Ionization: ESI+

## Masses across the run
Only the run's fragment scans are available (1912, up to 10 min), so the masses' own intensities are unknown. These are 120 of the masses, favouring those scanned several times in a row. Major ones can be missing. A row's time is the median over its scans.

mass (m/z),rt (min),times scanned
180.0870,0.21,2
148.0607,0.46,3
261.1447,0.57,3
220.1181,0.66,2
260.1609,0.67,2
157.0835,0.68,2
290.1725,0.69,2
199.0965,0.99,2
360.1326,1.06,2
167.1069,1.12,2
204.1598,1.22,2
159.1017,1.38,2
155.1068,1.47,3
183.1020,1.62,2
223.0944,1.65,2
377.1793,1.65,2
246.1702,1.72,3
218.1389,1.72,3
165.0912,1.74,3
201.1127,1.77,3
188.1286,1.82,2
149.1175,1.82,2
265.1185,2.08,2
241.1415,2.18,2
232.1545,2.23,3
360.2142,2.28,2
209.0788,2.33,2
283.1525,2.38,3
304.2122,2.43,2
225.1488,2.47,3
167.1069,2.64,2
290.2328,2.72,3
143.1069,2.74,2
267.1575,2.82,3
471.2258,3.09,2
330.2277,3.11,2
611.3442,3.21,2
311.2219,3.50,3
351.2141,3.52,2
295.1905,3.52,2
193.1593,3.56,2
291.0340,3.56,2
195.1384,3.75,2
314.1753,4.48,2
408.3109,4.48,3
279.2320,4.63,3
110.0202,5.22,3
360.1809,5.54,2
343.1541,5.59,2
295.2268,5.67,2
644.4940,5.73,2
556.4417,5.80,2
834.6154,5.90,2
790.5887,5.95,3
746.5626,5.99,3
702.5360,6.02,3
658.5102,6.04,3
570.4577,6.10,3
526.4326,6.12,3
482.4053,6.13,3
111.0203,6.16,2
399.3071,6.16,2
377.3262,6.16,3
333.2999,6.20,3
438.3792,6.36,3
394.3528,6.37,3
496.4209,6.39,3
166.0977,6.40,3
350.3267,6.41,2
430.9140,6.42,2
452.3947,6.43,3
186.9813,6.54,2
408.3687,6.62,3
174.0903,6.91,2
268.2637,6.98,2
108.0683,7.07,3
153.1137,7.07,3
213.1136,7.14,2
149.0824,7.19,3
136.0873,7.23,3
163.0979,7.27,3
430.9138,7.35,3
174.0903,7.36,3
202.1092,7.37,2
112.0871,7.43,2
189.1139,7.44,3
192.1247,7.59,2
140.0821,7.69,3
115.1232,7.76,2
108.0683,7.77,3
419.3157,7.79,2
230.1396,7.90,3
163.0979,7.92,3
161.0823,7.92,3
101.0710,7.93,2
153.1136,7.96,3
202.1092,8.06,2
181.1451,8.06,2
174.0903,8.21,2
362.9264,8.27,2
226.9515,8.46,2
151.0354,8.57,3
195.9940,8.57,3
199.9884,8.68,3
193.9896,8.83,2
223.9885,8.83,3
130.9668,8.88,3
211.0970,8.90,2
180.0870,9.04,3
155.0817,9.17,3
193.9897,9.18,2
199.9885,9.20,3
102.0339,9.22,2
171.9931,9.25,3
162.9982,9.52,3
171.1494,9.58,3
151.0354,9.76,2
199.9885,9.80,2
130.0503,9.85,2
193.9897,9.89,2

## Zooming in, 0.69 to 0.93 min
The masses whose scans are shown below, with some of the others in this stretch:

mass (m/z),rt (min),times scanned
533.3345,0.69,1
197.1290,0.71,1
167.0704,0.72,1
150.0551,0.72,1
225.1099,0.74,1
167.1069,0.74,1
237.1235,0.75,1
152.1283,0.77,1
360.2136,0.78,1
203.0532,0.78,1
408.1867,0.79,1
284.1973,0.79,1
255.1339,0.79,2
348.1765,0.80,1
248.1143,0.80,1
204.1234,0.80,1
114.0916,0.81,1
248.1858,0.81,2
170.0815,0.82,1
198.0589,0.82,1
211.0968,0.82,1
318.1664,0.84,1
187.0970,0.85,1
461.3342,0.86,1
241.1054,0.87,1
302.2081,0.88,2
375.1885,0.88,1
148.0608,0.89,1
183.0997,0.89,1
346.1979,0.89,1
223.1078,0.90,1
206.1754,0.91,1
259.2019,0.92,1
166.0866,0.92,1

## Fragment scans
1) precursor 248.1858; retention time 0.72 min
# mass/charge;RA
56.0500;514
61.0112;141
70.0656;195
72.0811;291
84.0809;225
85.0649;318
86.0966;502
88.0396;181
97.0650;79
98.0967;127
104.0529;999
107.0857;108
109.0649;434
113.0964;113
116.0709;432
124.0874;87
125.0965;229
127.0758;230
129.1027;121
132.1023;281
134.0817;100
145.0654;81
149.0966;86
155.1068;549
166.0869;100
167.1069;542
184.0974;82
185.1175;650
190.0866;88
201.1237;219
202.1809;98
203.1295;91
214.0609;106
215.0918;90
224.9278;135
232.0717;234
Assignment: Fragments: 185.1175 C10H17O3+, 155.1068 C9H15O2+. Ion formula probably C12H26NO4+.

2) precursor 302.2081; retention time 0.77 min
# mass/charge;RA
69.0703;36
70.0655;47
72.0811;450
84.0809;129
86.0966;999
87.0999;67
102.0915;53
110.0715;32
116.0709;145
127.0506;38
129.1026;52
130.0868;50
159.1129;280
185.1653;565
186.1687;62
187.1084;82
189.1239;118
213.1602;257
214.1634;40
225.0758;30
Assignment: Peaks explained: 185.1653 C10H21N2O+, 86.0966 C5H12N+. [M+H]+ of C14H27N3O4; a weak lead is Val-Ala-Ile, CCC(C)C(NC(=O)C(C)NC(=O)C(N)C(C)C)C(=O)O or something close to it.

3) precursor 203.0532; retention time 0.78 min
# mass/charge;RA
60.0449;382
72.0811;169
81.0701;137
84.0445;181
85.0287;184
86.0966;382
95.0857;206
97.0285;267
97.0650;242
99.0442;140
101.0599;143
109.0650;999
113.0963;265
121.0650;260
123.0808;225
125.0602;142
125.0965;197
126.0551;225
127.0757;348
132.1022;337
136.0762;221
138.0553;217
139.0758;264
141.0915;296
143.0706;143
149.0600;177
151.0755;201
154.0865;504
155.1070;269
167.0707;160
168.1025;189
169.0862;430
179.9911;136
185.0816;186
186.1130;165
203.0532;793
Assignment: Fragments with one fitting formula: 138.0553 C7H8NO2+, 126.0551 C6H8NO2+, 97.0650 C6H9O+, 97.0285 C5H5O2+, 60.0449 C2H6NO+.

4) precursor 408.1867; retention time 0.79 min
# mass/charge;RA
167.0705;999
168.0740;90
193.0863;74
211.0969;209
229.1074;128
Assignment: Fragment formulas: 229.1074 C11H17O5+, 211.0969 C11H15O4+, 193.0863 C11H13O3+, 167.0705 C9H11O3+. [M+NH4]+ of C17H26O10; a weak lead is COc1cc(CC(O)CO)cc(OC)c1OC1OC(CO)C(O)C(O)C1O or something close to it.

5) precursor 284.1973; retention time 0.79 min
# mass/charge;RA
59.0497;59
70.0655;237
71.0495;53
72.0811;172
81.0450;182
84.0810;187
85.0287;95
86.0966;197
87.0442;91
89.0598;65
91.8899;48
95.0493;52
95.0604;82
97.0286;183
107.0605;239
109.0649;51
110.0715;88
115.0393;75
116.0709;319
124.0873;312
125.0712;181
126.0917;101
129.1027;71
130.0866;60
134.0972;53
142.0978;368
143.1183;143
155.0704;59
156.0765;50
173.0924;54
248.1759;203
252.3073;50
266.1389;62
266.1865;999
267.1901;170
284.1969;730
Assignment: Fragment formulas: 266.1865 C14H24N3O2+, 142.0978 C6H12N3O+, 116.0709 C5H10NO2+. Likely formula C14H25N3O3 ([M+H]+, ion C14H26N3O3+).
Ranked candidates for C14H25N3O3 [M+H]+:
O=C(CCCCCCCO)NC(CO)Cc1cnc[nH]1 (in silico), p=0.06
CCC(O)CCCCC(=O)NC(CO)Cc1cnc[nH]1 (in silico), p=0.05
something else, p=0.89

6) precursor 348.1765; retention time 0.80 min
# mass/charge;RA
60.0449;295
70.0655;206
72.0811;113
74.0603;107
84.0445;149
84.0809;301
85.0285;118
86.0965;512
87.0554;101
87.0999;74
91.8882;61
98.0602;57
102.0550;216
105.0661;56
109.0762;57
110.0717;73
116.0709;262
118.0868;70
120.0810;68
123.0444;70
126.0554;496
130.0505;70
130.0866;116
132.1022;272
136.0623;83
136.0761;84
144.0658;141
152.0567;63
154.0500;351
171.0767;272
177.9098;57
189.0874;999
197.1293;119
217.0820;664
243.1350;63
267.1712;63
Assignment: Assigned product ions: 217.0820 C8H13N2O5+, 189.0874 C7H13N2O4+. Likely formula C14H25N3O7 ([M+H]+, ion C14H26N3O7+).
Ranked candidates for C14H25N3O7 [M+H]+:
Ser-Glu-Leu, CC(C)CC(NC(=O)C(CCC(=O)O)NC(=O)C(N)CO)C(=O)O, p=0.24
Ser-Glu-Ile, CCC(C)C(NC(=O)C(CCC(=O)O)NC(=O)C(N)CO)C(=O)O, p=0.07
something else, p=0.69

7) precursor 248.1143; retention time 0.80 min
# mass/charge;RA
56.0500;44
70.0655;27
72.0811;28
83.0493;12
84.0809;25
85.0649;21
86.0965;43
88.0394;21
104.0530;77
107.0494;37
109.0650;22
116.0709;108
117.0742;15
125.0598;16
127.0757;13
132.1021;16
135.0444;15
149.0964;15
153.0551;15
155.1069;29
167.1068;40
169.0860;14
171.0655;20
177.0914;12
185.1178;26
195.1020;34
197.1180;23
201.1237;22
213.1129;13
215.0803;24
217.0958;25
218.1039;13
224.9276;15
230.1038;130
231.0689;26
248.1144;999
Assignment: Losses from the precursor: H2O to 230.1038. Likely formula C11H13N5O2 ([M+H]+, ion C11H14N5O2+). A better scan would help confirm this.

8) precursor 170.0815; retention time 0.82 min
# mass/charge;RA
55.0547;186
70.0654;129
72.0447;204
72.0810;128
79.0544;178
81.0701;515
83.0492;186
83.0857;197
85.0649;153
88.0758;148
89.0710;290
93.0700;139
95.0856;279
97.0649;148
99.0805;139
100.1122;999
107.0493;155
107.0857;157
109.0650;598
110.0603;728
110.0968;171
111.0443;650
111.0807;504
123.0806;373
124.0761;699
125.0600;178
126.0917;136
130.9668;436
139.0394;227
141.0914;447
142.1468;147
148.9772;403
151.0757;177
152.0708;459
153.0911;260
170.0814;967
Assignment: Losses from the precursor: H2O to 152.0708, CH5N to 139.0394, CH2O2 to 124.0761, C2H4O2 to 110.0603. The ion is C8H12NO3+.

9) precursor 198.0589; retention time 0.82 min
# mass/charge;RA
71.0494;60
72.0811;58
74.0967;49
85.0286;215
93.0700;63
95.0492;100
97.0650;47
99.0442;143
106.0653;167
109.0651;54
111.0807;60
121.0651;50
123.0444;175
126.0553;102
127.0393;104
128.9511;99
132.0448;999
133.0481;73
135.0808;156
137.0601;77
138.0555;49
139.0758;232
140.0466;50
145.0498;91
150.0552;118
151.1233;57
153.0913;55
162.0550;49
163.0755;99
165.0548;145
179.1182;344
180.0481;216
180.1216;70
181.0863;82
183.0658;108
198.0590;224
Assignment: Losses from the precursor: H2O to 180.0481, CH4S to 150.0552. Fragments with one fitting formula: 139.0758 C8H11O2+, 135.0808 C9H11O+, 123.0444 C7H7O2+, 106.0653 C7H8N+, 85.0286 C4H5O2+.

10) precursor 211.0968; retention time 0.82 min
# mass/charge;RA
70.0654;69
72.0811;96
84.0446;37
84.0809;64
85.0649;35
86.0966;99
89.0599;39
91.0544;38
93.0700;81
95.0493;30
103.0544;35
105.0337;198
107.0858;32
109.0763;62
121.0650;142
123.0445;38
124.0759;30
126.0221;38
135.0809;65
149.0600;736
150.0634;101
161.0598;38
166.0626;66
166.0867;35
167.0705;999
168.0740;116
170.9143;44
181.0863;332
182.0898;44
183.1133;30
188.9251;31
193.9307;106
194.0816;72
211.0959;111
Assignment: Losses from the precursor: CH2O to 181.0863. Assigned product ions: 181.0863 C10H13O3+, 167.0705 C9H11O3+, 149.0600 C9H9O2+. Ion formula probably C11H15O4+. May be an in-source fragment.

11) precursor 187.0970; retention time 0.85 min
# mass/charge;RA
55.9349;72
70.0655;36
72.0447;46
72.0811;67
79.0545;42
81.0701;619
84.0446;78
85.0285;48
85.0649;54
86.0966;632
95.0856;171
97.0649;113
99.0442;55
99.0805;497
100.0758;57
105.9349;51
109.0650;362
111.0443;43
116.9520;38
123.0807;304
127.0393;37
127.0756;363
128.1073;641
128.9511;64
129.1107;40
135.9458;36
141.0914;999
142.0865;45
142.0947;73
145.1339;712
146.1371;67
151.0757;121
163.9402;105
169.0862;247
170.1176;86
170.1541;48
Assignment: Losses from the precursor: H2O to 169.0862, CH2O2 to 141.0914, C2H4O2 to 127.0756, CH2O2 + H2O to 123.0807. Fragments with one fitting formula: 141.0914 C8H13O2+, 127.0756 C7H11O2+, 109.0650 C7H9O+, 99.0805 C6H11O+, 81.0701 C6H9+.

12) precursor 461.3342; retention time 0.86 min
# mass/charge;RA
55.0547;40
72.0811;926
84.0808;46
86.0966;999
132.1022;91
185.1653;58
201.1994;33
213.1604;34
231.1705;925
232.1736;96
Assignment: Fragment formulas: 86.0966 C5H12N+, 72.0811 C4H10N+. The ion is C22H45N4O6+. Class: Carboxylic acids and derivatives.

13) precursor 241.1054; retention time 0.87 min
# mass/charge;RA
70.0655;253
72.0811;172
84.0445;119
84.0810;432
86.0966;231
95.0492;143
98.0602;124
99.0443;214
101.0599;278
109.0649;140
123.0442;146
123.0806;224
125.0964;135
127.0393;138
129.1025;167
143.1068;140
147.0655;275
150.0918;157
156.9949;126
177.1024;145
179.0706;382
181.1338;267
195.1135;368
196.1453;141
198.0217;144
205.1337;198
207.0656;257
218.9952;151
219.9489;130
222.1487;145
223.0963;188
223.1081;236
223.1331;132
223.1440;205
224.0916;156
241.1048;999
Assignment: Fragments with one fitting formula: 147.0655 C6H11O4+, 101.0599 C5H9O2+, 86.0966 C5H12N+, 84.0810 C5H10N+, 70.0655 C4H8N+.

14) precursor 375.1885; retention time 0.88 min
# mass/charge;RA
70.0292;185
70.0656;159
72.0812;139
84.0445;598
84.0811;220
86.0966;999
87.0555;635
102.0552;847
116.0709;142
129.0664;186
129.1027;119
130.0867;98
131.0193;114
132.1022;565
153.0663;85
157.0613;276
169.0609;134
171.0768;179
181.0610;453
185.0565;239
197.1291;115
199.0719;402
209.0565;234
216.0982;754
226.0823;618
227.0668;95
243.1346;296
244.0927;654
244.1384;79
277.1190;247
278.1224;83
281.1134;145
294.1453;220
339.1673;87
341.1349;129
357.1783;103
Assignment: Losses from the precursor: H2O to 357.1783. Peaks explained: 244.0927 C9H14N3O5+, 216.0982 C8H14N3O4+, 102.0552 C4H8NO2+, 86.0966 C5H12N+. [M+H]+ of C15H26N4O7; a weak lead is Asn-Glu-Ile, CCC(C)C(NC(=O)C(CCC(=O)O)NC(=O)C(N)CC(N)=O)C(=O)O or something close to it.
Ranked candidates for C15H26N4O7 [M+H]+:
Asn-Glu-Ile, CCC(C)C(NC(=O)C(CCC(=O)O)NC(=O)C(N)CC(N)=O)C(=O)O, p=0.34
Asn-Glu-Leu, CC(C)CC(NC(=O)C(CCC(=O)O)NC(=O)C(N)CC(N)=O)C(=O)O, p=0.03
something else, p=0.63

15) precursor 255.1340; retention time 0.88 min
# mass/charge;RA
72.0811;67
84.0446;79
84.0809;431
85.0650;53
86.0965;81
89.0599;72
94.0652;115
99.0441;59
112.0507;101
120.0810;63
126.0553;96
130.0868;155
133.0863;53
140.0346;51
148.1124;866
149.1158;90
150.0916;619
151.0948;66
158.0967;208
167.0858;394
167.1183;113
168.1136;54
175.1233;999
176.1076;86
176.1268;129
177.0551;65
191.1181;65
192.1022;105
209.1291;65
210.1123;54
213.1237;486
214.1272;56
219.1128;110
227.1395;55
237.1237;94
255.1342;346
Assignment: Losses from the precursor: 2 H2O to 219.1128, C2H2O to 213.1237. Peaks explained: 213.1237 C10H17N2O3+, 175.1233 C11H15N2+, 150.0916 C9H12NO+, 148.1124 C10H14N+. [M+H]+ of C12H18N2O4; a weak lead is pyrraline, NC(CCCCn1c(C=O)ccc1CO)C(=O)O or something close to it.
Ranked candidates for C12H18N2O4 [M+H]+:
pyrraline, NC(CCCCn1c(C=O)ccc1CO)C(=O)O, p=0.31
CCCCC(N)(C(=O)O)n1c(C=O)ccc1CO, p=0.12
something else, p=0.57

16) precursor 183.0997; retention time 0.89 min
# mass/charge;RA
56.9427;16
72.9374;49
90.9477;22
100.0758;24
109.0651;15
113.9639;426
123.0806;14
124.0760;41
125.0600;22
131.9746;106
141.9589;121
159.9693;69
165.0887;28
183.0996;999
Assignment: Likely inorganic or metal-containing ion.

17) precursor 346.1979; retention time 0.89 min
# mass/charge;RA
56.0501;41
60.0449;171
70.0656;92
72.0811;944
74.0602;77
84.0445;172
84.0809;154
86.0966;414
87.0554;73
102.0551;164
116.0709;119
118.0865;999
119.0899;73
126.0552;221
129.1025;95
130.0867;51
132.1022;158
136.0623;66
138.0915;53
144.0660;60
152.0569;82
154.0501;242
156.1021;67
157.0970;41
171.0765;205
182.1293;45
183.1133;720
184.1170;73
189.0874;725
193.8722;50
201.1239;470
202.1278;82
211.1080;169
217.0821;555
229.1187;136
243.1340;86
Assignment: Fragment formulas: 217.0821 C8H13N2O5+, 201.1239 C9H17N2O3+, 189.0874 C7H13N2O4+, 183.1133 C9H15N2O2+, 118.0865 C5H12NO2+, 72.0811 C4H10N+. [M+H]+ of C15H27N3O6; a weak lead is Glu-Val-Val, CC(C)C(NC(=O)C(NC(=O)C(N)CCC(=O)O)C(C)C)C(=O)O or something close to it.

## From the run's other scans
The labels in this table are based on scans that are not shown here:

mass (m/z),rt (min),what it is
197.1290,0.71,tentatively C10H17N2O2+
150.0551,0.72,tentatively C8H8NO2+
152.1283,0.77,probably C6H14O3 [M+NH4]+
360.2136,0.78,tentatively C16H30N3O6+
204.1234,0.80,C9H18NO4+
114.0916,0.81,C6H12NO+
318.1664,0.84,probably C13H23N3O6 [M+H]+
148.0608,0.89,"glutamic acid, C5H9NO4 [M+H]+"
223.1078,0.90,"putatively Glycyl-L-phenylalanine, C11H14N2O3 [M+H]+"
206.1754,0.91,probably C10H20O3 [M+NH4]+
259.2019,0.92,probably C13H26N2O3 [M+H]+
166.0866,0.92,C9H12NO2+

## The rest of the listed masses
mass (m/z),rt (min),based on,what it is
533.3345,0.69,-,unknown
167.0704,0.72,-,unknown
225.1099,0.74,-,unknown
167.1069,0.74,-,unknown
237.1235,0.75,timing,probably [M+H-H2O]+ of the molecule that gives 255.1339 (tentatively pyrraline or an isomer)
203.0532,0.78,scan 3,unknown
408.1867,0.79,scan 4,"tentatively COc1cc(CC(O)CO)cc(OC)c1OC1OC(CO)C(O)C(O)C1O or an isomer, C17H26O10 [M+NH4]+"
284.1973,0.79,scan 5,probably C14H25N3O3 [M+H]+
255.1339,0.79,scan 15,"tentatively pyrraline or an isomer, C12H18N2O4 [M+H]+"
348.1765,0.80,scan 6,probably C14H25N3O7 [M+H]+
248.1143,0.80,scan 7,probably C11H13N5O2 [M+H]+
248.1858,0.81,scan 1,tentatively C12H26NO4+
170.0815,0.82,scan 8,C8H12NO3+
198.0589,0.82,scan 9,unknown
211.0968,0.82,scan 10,tentatively C11H15O4+
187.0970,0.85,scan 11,unknown
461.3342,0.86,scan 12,C22H45N4O6+
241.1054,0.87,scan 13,unknown
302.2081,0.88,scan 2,"tentatively Val-Ala-Ile or an isomer, C14H27N3O4 [M+H]+"
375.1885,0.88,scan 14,"tentatively Asn-Glu-Ile or an isomer, C15H26N4O7 [M+H]+"
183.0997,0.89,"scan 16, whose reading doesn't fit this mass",unknown
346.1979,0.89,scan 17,"tentatively Glu-Val-Val or an isomer, C15H27N3O6 [M+H]+"

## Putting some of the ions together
- At 0.79 min, 2 masses probably come from one molecule, tentatively pyrraline or an isomer (C12H18N2O4): 255.1339 [M+H]+ and 237.1235 [M+H-H2O]+.